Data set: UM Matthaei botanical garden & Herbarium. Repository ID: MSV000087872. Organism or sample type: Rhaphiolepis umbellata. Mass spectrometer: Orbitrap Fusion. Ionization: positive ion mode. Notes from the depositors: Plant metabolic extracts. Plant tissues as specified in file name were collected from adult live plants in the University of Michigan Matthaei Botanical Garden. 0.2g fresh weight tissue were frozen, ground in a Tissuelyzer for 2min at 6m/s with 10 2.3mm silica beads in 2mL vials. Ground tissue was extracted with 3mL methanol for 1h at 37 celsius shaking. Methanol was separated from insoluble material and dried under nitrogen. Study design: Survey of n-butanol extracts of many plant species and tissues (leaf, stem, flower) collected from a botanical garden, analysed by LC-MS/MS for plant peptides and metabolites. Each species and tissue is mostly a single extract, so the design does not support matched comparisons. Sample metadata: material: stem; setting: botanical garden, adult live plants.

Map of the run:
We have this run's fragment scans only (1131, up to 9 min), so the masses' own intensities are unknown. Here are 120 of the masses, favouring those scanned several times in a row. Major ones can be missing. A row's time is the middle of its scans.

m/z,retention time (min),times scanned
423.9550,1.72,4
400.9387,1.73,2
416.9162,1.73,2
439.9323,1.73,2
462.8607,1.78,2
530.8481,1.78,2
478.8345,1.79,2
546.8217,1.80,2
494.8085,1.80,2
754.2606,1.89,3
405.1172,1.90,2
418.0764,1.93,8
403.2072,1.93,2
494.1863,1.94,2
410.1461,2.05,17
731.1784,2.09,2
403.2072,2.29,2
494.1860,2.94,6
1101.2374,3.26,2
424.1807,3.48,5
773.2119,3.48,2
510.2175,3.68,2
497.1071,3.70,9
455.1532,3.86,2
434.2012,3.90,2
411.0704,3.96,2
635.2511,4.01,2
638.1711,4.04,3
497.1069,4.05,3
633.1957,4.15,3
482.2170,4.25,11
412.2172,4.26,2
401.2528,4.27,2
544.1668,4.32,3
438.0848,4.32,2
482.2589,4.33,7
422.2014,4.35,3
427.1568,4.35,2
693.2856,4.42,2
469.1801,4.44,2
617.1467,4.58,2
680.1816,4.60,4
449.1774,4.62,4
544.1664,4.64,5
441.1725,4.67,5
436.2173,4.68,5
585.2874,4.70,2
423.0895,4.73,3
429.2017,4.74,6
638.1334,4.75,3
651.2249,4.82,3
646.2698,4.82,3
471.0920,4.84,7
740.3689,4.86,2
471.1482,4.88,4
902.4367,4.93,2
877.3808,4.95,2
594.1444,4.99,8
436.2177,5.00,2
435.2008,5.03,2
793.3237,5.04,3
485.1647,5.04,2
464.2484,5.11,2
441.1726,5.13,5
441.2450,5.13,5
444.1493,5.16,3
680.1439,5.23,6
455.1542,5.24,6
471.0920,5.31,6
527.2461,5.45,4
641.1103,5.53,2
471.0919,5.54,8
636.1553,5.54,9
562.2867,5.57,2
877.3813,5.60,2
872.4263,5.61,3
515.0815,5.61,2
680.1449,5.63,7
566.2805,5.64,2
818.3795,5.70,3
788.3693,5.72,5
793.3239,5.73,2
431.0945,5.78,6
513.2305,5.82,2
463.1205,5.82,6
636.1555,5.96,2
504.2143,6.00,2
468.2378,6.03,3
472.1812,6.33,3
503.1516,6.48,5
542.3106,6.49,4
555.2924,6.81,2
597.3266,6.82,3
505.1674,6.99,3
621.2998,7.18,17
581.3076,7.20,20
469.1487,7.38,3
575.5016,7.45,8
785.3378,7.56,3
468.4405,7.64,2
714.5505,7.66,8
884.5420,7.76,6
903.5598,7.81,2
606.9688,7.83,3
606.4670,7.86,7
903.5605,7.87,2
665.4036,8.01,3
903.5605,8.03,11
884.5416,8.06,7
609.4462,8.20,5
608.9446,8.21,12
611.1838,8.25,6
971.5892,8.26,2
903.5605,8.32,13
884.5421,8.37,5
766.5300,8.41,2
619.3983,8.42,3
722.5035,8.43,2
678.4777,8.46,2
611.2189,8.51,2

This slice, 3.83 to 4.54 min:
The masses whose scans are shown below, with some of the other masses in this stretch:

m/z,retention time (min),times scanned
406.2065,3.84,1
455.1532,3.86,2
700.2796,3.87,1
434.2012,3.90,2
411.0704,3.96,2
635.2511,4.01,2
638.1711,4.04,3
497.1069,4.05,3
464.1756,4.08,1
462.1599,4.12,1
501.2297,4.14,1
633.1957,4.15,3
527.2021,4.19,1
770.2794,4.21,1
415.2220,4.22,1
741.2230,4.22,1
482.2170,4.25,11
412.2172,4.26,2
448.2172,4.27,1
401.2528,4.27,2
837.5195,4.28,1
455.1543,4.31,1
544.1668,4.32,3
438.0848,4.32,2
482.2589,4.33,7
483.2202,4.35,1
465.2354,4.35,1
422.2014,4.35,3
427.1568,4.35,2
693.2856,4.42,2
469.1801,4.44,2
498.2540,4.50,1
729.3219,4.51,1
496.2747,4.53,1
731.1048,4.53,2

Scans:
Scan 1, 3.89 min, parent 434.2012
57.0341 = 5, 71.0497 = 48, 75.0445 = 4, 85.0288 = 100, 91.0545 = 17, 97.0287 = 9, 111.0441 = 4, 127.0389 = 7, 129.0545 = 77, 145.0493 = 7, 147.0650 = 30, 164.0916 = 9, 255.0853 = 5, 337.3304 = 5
Ion C19H32NO10+, likely [M+NH4]+ of C19H28O10; structure open.
Fragment ions:
  255.0853 = C12H15O6+ (C7H17NO4 lost)
  164.0916 = C6H14NO4+
  147.0650 = C6H11O4+
  145.0493 = C6H9O4+
  129.0545 = C6H9O3+
  127.0389 = C6H7O3+
  111.0441 = C6H7O2+
  97.0287 = C5H5O2+
  91.0545 = C7H7+
  85.0288 = C4H5O2+
  75.0445 = C3H7O2+
  71.0497 = C4H7O+
  57.0341 = C3H5O+
Ranked candidates for C19H28O10 [M+NH4]+:
  hydrangeifolin I, CC1OC(OCC2OC(OCc3ccccc3)C(O)C(O)C2O)C(O)C(O)C1O 0.15
  CC1OC(OC2C(OCc3ccccc3)OC(CO)C(O)C2O)C(O)C(O)C1O 0.12
  none of these 0.73

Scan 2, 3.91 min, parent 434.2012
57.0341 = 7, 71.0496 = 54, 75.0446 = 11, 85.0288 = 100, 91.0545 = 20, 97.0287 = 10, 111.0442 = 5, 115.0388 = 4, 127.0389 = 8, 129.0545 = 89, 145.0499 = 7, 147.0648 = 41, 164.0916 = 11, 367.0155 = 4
Ion C19H32NO10+, likely [M+NH4]+ of C19H28O10; structure open. Class: Organooxygen compounds.
Fragment ions:
  164.0916 = C6H14NO4+
  147.0648 = C6H11O4+
  145.0499 = C6H9O4+
  129.0545 = C6H9O3+
  127.0389 = C6H7O3+
  111.0442 = C6H7O2+
  97.0287 = C5H5O2+
  91.0545 = C7H7+
  85.0288 = C4H5O2+
  75.0446 = C3H7O2+
  71.0496 = C4H7O+
  57.0341 = C3H5O+
Ranked candidates for C19H28O10 [M+NH4]+:
  hydrangeifolin I, CC1OC(OCC2OC(OCc3ccccc3)C(O)C(O)C2O)C(O)C(O)C1O 0.15
  CC1OC(OC2C(OCc3ccccc3)OC(CO)C(O)C2O)C(O)C(O)C1O 0.12
  none of these 0.73

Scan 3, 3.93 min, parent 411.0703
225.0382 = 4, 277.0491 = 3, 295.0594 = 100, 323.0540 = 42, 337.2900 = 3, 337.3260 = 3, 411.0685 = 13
Ion formula probably C21H15O9+.
Fragment ions:
  411.0685 = C21H15O9+ (precursor)
  323.0540 = C18H11O6+ (C3H4O3 lost)
  295.0594 = C17H11O5+ (C4H4O4 lost)

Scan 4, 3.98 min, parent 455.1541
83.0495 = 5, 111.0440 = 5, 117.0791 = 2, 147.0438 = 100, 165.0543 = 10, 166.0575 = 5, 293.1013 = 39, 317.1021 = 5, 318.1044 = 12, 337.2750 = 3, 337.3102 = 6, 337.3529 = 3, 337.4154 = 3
Ion formula probably C21H27O11+.
Fragment ions:
  317.1021 = C17H17O6+ (C4H10O5 lost)
  293.1013 = C15H17O6+ (C6H10O5 lost)
  165.0543 = C9H9O3+
  147.0438 = C9H7O2+
  111.0440 = C6H7O2+
  83.0495 = C5H7O+
Ranked candidates for C21H26O11 [M+H]+:
  O=C(C=Cc1ccc(O)cc1)OC1C(O)C=CC(OC2OC(CO)C(O)C(O)C2O)C1O (in silico) 0.13
  none of these 0.87

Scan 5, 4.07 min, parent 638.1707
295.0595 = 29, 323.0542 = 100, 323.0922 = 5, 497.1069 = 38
Ion formula probably C26H33NNaO16+. Another ion of the same compound would help confirm this.
Fragment ions:
  497.1069 = C25H21O11+
  323.0542 = C18H11O6+
  295.0595 = C17H11O5+

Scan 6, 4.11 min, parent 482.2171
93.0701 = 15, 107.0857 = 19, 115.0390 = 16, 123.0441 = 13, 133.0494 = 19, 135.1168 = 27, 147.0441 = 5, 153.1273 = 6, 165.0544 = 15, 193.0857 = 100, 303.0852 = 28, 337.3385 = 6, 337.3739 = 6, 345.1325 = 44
Ion formula probably C27H32NO7+.
Fragment ions:
  345.1325 = C19H21O6+ (C8H11NO lost)
  303.0852 = C16H15O6+ (C11H17NO lost)
  193.0857 = C11H13O3+
  165.0544 = C9H9O3+
  153.1273 = C10H17O+
  147.0441 = C9H7O2+
  135.1168 = C10H15+
  133.0494 = C5H9O4+
  123.0441 = C7H7O2+
  115.0390 = C5H7O3+
  107.0857 = C8H11+
  93.0701 = C7H9+

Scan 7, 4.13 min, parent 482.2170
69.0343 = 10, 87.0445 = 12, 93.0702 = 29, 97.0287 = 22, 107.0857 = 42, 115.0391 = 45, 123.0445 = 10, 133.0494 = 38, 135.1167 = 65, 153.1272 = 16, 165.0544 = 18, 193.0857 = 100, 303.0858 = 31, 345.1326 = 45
Ion formula probably C27H32NO7+.
Fragment ions:
  345.1326 = C19H21O6+ (C8H11NO lost)
  303.0858 = C16H15O6+ (C11H17NO lost)
  193.0857 = C11H13O3+
  165.0544 = C9H9O3+
  153.1272 = C10H17O+
  135.1167 = C10H15+
  133.0494 = C5H9O4+
  123.0445 = C7H7O2+
  115.0391 = C5H7O3+
  107.0857 = C8H11+
  97.0287 = C5H5O2+
  93.0702 = C7H9+
  87.0445 = C4H7O2+
  69.0343 = C4H5O+

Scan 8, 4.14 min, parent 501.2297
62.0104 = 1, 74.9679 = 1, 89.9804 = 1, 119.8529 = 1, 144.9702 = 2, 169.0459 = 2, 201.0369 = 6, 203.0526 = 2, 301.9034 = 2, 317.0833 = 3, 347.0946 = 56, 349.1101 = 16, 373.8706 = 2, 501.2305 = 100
Ion C22H38NaO11+, likely [M+Na]+ of C22H38O11; structure open.
Fragment ions:
  501.2305 = C22H38NaO11+ (precursor)
  349.1101 = C12H22NaO10+ (C10H16O lost)
  347.0946 = C12H20NaO10+ (C10H18O lost)
  317.0833 = C11H18NaO9+ (C11H20O2 lost)
  201.0369 = C6H10NaO6+

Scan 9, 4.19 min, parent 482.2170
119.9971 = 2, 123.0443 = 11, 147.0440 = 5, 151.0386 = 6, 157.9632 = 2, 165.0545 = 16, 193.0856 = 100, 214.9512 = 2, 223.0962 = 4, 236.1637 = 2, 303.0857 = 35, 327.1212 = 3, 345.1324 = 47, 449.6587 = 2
Ion formula probably C27H32NO7+.
Fragment ions:
  345.1324 = C19H21O6+ (C8H11NO lost)
  303.0857 = C16H15O6+ (C11H17NO lost)
  223.0962 = C12H15O4+
  193.0856 = C11H13O3+
  165.0545 = C9H9O3+
  151.0386 = C8H7O3+
  147.0440 = C9H7O2+
  123.0443 = C7H7O2+

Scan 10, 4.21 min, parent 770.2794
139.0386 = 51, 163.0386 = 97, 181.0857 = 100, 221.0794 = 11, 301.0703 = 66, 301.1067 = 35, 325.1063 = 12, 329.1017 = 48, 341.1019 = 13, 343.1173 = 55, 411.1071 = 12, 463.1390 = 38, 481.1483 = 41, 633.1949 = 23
Small ions: 139.0386 C7H7O3+.

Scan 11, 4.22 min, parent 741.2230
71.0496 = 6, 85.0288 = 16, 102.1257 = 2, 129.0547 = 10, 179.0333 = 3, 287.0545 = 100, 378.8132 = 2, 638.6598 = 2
Ion C33H41O19+, likely [M+H]+ of C33H40O19; structure open.
Fragment ions:
  287.0545 = C15H11O6+
  129.0547 = C6H9O3+
  85.0288 = C4H5O2+
  71.0496 = C4H7O+
Ranked candidates for C33H40O19 [M+H]+:
  Kaempferol-3-Glucoside-2''-Rhamnoside-7-Rhamnoside, CC1OC(Oc2cc(O)c3c(=O)c(OC4OC(CO)C(O)C(O)C4OC4OC(C)C(O)C(O)C4O)c(-c4ccc(O)cc4)oc3c2)C(O)C(O)C1O 0.16
  CC1OC(Oc2cc(O)c3c(=O)c(OC4OC(C)C(O)C(O)C4OC4OC(CO)C(O)C(O)C4O)c(-c4ccc(O)cc4)oc3c2)C(O)C(O)C1O 0.10
  CC1OC(Oc2c(-c3ccc(O)cc3)oc3cc(OC4OC(CO)C(O)C(O)C4OC4OC(C)C(O)C(O)C4O)cc(O)c3c2=O)C(O)C(O)C1O 0.09
  CC1OC(Oc2cc(O)c3c(=O)c(OC4OC(C)C(OC5OC(CO)C(O)C(O)C5O)C(O)C4O)c(-c4ccc(O)cc4)oc3c2)C(O)C(O)C1O 0.08
  none of these 0.57

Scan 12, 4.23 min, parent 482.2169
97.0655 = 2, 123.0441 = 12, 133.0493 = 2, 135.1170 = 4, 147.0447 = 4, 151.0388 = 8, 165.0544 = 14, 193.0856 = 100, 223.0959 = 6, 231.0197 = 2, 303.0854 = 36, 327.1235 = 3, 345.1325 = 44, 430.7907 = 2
Ion formula probably C27H32NO7+.
Fragment ions:
  345.1325 = C19H21O6+ (C8H11NO lost)
  303.0854 = C16H15O6+ (C11H17NO lost)
  223.0959 = C12H15O4+
  193.0856 = C11H13O3+
  165.0544 = C9H9O3+
  151.0388 = C8H7O3+
  135.1170 = C10H15+
  123.0441 = C7H7O2+

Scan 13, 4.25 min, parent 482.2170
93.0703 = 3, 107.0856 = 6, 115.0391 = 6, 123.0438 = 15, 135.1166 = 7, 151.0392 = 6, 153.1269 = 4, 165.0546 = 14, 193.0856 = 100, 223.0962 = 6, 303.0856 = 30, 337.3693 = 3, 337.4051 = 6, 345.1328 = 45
Ion formula probably C27H32NO7+.
Fragment ions:
  345.1328 = C19H21O6+ (C8H11NO lost)
  303.0856 = C16H15O6+ (C11H17NO lost)
  223.0962 = C12H15O4+
  193.0856 = C11H13O3+
  165.0546 = C9H9O3+
  153.1269 = C10H17O+
  151.0392 = C8H7O3+
  135.1166 = C10H15+
  123.0438 = C7H7O2+
  115.0391 = C5H7O3+
  107.0856 = C8H11+

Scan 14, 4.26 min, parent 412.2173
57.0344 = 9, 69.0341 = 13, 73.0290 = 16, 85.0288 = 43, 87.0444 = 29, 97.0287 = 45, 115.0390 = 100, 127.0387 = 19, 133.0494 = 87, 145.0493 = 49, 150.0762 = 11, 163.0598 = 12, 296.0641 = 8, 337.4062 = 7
Tentatively CC(C)=CCCOC1OC(COC2OCC(O)(CO)C2O)C(O)C(O)C1O or a related isomer (C17H30O10, [M+NH4]+). Class: Fatty Acyls.
Fragment ions:
  163.0598 = C6H11O5+
  150.0762 = C5H12NO4+
  145.0493 = C6H9O4+
  133.0494 = C5H9O4+
  127.0387 = C6H7O3+
  115.0390 = C5H7O3+
  97.0287 = C5H5O2+
  87.0444 = C4H7O2+
  85.0288 = C4H5O2+
  73.0290 = C3H5O2+
  69.0341 = C4H5O+
  57.0344 = C3H5O+

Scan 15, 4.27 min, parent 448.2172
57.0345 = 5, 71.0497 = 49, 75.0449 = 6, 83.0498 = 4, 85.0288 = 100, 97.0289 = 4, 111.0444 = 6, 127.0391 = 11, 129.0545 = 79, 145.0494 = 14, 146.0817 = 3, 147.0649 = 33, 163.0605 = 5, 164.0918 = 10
Tentatively CC1OC(OC2C(O)C(CO)OC(OCCc3ccccc3)C2O)C(O)C(O)C1O or a related isomer (C20H30O10, [M+NH4]+).
Fragment ions:
  164.0918 = C6H14NO4+
  163.0605 = C6H11O5+
  147.0649 = C6H11O4+
  145.0494 = C6H9O4+
  129.0545 = C6H9O3+
  127.0391 = C6H7O3+
  111.0444 = C6H7O2+
  97.0289 = C5H5O2+
  85.0288 = C4H5O2+
  83.0498 = C5H7O+
  75.0449 = C3H7O2+
  71.0497 = C4H7O+

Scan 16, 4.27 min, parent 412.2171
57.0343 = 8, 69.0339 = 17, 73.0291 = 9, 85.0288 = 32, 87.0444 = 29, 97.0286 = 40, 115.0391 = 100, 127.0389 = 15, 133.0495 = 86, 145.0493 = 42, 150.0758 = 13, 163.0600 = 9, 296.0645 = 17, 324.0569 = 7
Tentatively CC(C)=CCCOC1OC(COC2OCC(O)(CO)C2O)C(O)C(O)C1O or a related isomer (C17H30O10, [M+NH4]+). Class: Fatty Acyls.
Fragment ions:
  163.0600 = C6H11O5+
  150.0758 = C5H12NO4+
  145.0493 = C6H9O4+
  133.0495 = C5H9O4+
  127.0389 = C6H7O3+
  115.0391 = C5H7O3+
  97.0286 = C5H5O2+
  87.0444 = C4H7O2+
  85.0288 = C4H5O2+
  73.0291 = C3H5O2+
  69.0339 = C4H5O+
  57.0343 = C3H5O+

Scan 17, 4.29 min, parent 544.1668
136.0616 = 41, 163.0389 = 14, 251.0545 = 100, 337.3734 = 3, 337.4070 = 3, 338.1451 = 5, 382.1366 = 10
Ion C23H30NO14+, likely [M+NH4]+ of C23H26O14; structure open. A better scan would help confirm this.
Fragment ions:
  338.1451 = C13H24NO9+
  251.0545 = C12H11O6+
  163.0389 = C9H7O3+
Ranked candidates for C23H26O14 [M+NH4]+:
  COc1cc(C(=O)OCC2OC(Oc3c(O)cc(C(=O)O)cc3OC)C(O)C(O)C2O)cc(OC)c1O (in silico) 0.07
  COc1cc(C(=O)OCC2OC(Oc3ccc(C(=O)O)c(O)c3OC)C(O)C(O)C2O)cc(OC)c1O (in silico) 0.03
  none of these 0.90

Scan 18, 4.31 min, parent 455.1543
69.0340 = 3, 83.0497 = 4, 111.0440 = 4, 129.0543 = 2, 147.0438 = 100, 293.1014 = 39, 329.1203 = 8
Ion formula probably C21H27O11+.
Fragment ions:
  293.1014 = C15H17O6+ (C6H10O5 lost)
  147.0438 = C9H7O2+
  111.0440 = C6H7O2+
Ranked candidates for C21H26O11 [M+H]+:
  O=C(C=Cc1ccc(O)cc1)OC1C(O)C=CC(OC2OC(CO)C(O)C(O)C2O)C1O (in silico) 0.13
  none of these 0.87

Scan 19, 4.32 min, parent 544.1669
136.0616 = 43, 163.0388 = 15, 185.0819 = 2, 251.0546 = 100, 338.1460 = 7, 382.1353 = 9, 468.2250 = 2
Ion C23H30NO14+, likely [M+NH4]+ of C23H26O14; structure open. A better scan would help confirm this.
Fragment ions:
  251.0546 = C12H11O6+
  163.0388 = C9H7O3+
Ranked candidates for C23H26O14 [M+NH4]+:
  COc1cc(C(=O)OCC2OC(Oc3c(O)cc(C(=O)O)cc3OC)C(O)C(O)C2O)cc(OC)c1O (in silico) 0.07
  COc1cc(C(=O)OCC2OC(Oc3ccc(C(=O)O)c(O)c3OC)C(O)C(O)C2O)cc(OC)c1O (in silico) 0.03
  none of these 0.90

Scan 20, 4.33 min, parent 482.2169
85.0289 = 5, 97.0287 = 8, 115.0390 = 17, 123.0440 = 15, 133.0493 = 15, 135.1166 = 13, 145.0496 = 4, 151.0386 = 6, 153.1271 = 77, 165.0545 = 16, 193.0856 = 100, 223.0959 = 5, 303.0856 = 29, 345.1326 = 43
Ion formula probably C27H32NO7+.
Fragment ions:
  345.1326 = C19H21O6+ (C8H11NO lost)
  303.0856 = C16H15O6+ (C11H17NO lost)
  223.0959 = C12H15O4+
  193.0856 = C11H13O3+
  165.0545 = C9H9O3+
  153.1271 = C10H17O+
  151.0386 = C8H7O3+
  145.0496 = C6H9O4+
  135.1166 = C10H15+
  133.0493 = C5H9O4+
  123.0440 = C7H7O2+
  115.0390 = C5H7O3+
  97.0287 = C5H5O2+
  85.0289 = C4H5O2+

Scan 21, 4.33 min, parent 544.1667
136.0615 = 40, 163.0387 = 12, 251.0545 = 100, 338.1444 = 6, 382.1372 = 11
Ion C23H30NO14+, likely [M+NH4]+ of C23H26O14; structure open. A better scan would help confirm this.
Fragment ions:
  338.1444 = C13H24NO9+
  251.0545 = C12H11O6+
  163.0387 = C9H7O3+
Ranked candidates for C23H26O14 [M+NH4]+:
  COc1cc(C(=O)OCC2OC(Oc3c(O)cc(C(=O)O)cc3OC)C(O)C(O)C2O)cc(OC)c1O (in silico) 0.07
  COc1cc(C(=O)OCC2OC(Oc3ccc(C(=O)O)c(O)c3OC)C(O)C(O)C2O)cc(OC)c1O (in silico) 0.03
  none of these 0.90

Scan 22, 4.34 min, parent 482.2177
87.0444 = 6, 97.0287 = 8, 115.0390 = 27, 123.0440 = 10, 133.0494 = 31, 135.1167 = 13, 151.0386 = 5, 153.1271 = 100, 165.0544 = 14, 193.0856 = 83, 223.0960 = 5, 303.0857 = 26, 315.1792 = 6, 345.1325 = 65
Ion formula probably C27H32NO7+.
Fragment ions:
  345.1325 = C19H21O6+ (C8H11NO lost)
  303.0857 = C16H15O6+ (C11H17NO lost)
  223.0960 = C12H15O4+
  193.0856 = C11H13O3+
  165.0544 = C9H9O3+
  153.1271 = C10H17O+
  151.0386 = C8H7O3+
  135.1167 = C10H15+
  133.0494 = C5H9O4+
  123.0440 = C7H7O2+
  115.0390 = C5H7O3+
  97.0287 = C5H5O2+
  87.0444 = C4H7O2+

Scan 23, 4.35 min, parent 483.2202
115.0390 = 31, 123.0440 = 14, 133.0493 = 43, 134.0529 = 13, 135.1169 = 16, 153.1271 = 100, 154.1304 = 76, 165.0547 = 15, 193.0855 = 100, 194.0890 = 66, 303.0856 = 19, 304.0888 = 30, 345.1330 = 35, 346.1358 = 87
Small ions: 153.1271 C10H17O+, 135.1169 C10H15+, 133.0493 C5H9O4+, 123.0440 C7H7O2+, 115.0390 C5H7O3+.

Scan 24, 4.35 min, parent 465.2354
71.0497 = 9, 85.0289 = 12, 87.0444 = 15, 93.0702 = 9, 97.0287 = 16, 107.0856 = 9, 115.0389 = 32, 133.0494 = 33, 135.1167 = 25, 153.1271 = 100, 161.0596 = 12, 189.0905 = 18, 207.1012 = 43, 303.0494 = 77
Small ions: 153.1271 C10H17O+, 135.1167 C10H15+, 133.0494 C5H9O4+, 115.0389 C5H7O3+, 107.0856 C8H11+, 97.0287 C5H5O2+, 93.0702 C7H9+, 87.0444 C4H7O2+.

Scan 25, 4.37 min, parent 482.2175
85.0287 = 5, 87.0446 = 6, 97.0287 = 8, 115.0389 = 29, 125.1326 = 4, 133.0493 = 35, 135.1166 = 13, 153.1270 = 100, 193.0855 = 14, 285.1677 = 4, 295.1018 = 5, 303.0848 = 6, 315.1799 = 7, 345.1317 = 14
Small ions: 153.1270 C10H17O+, 135.1166 C10H15+, 133.0493 C5H9O4+, 115.0389 C5H7O3+, 97.0287 C5H5O2+.

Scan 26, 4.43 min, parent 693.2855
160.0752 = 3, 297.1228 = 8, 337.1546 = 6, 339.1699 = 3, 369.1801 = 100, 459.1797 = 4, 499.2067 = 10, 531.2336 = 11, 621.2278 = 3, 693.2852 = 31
Ion C33H45N2O14+, likely [M+H]+ of C33H44N2O14; structure open. Class: Organooxygen compounds.
Fragment ions:
  693.2852 = C33H45N2O14+ (precursor)
  531.2336 = C27H35N2O9+ (C6H10O5 lost)
  499.2067 = C26H31N2O8+ (C7H14O6 lost)
  369.1801 = C21H25N2O4+
  337.1546 = C20H21N2O3+
  297.1228 = C17H17N2O3+

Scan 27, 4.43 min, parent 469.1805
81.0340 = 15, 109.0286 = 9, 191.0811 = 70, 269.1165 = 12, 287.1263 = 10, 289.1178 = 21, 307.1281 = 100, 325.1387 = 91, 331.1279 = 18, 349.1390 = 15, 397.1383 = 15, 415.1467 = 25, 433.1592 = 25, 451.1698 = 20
Ion formula probably C21H29N2O10+.
Fragment ions:
  451.1698 = C21H27N2O9+ (H2O lost)
  433.1592 = C21H25N2O8+ (2 H2O lost)
  415.1467 = C18H25NO10+•
  397.1383 = C21H21N2O6+
  349.1390 = C17H21N2O6+ (C4H8O4 lost)
  331.1279 = C17H19N2O5+ (C4H10O5 lost)
  325.1387 = C15H21N2O6+ (C6H8O4 lost)
  307.1281 = C15H19N2O5+ (C6H10O5 lost)
  289.1178 = C15H17N2O4+ (C6H12O6 lost)
  269.1165 = C17H17O3+
  191.0811 = C10H11N2O2+
  109.0286 = C6H5O2+
  81.0340 = C5H5O+

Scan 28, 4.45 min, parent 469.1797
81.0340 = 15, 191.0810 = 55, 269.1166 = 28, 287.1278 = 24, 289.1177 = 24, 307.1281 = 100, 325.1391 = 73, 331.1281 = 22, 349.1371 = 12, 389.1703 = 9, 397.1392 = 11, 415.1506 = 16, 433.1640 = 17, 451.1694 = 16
Ion formula probably C21H29N2O10+.
Fragment ions:
  451.1694 = C21H27N2O9+ (H2O lost)
  415.1506 = C21H23N2O7+ (3 H2O lost)
  397.1392 = C21H21N2O6+
  389.1703 = C20H25N2O6+ (CH4O4 lost)
  349.1371 = C14H23NO9+•
  331.1281 = C17H19N2O5+ (C4H10O5 lost)
  325.1391 = C15H21N2O6+ (C6H8O4 lost)
  307.1281 = C15H19N2O5+ (C6H10O5 lost)
  289.1177 = C15H17N2O4+ (C6H12O6 lost)
  287.1278 = C17H19O4+ (C4H10N2O6 lost)
  269.1166 = C17H17O3+
  191.0810 = C10H11N2O2+
  81.0340 = C5H5O+

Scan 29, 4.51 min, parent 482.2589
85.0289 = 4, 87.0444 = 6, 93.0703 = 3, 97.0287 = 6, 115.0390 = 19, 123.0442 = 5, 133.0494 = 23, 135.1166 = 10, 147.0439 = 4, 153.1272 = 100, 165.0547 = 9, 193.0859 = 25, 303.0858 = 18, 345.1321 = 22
Ion C21H40NO11+, likely [M+NH4]+ of C21H36O11; structure open.
Fragment ions:
  193.0859 = C11H13O3+
  165.0547 = C9H9O3+
  153.1272 = C10H17O+
  135.1166 = C10H15+
  133.0494 = C5H9O4+
  123.0442 = C7H7O2+
  115.0390 = C5H7O3+
  97.0287 = C5H5O2+
  87.0444 = C4H7O2+
  85.0289 = C4H5O2+

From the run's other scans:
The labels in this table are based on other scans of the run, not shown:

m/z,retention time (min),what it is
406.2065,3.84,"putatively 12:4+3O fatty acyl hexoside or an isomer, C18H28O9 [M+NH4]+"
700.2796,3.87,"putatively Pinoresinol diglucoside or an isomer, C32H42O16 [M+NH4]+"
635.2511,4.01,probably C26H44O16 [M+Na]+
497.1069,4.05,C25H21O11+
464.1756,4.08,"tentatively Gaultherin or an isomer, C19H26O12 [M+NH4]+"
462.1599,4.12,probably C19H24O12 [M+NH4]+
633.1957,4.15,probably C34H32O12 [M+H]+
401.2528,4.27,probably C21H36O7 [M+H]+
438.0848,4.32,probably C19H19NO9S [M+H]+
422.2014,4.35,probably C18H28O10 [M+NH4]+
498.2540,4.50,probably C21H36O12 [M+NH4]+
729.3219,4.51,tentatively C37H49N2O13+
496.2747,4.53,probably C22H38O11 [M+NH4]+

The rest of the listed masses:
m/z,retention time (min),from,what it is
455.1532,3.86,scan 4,tentatively C21H27O11+
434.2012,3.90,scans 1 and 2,probably C19H28O10 [M+NH4]+
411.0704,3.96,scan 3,tentatively C21H15O9+
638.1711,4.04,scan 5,tentatively C26H33NNaO16+
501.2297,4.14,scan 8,probably C22H38O11 [M+Na]+
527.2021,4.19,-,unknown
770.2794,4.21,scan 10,unknown
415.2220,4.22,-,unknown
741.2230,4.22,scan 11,probably C33H40O19 [M+H]+
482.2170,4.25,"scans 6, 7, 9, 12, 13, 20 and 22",tentatively C27H32NO7+
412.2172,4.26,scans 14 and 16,"tentatively CC(C)=CCCOC1OC(COC2OCC(O)(CO)C2O)C(O)C(O)C1O or an isomer, C17H30O10 [M+NH4]+"
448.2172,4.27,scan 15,"tentatively CC1OC(OC2C(O)C(CO)OC(OCCc3ccccc3)C2O)C(O)C(O)C1O or an isomer, C20H30O10 [M+NH4]+"
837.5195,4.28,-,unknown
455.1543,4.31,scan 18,tentatively C21H27O11+
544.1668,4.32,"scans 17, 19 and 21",probably C23H26O14 [M+NH4]+
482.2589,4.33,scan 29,probably C21H36O11 [M+NH4]+
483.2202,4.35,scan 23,unknown
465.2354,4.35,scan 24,unknown
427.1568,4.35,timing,probably [M+Na]+ of the molecule that gives 422.2014 (C18H28O10)
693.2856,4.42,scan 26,probably C33H44N2O14 [M+H]+
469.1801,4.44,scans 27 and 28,tentatively C21H29N2O10+
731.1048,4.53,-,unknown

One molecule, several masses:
- At 4.35 min, 2 masses probably come from one molecule, C18H28O10: 422.2014 [M+NH4]+ and 427.1568 [M+Na]+.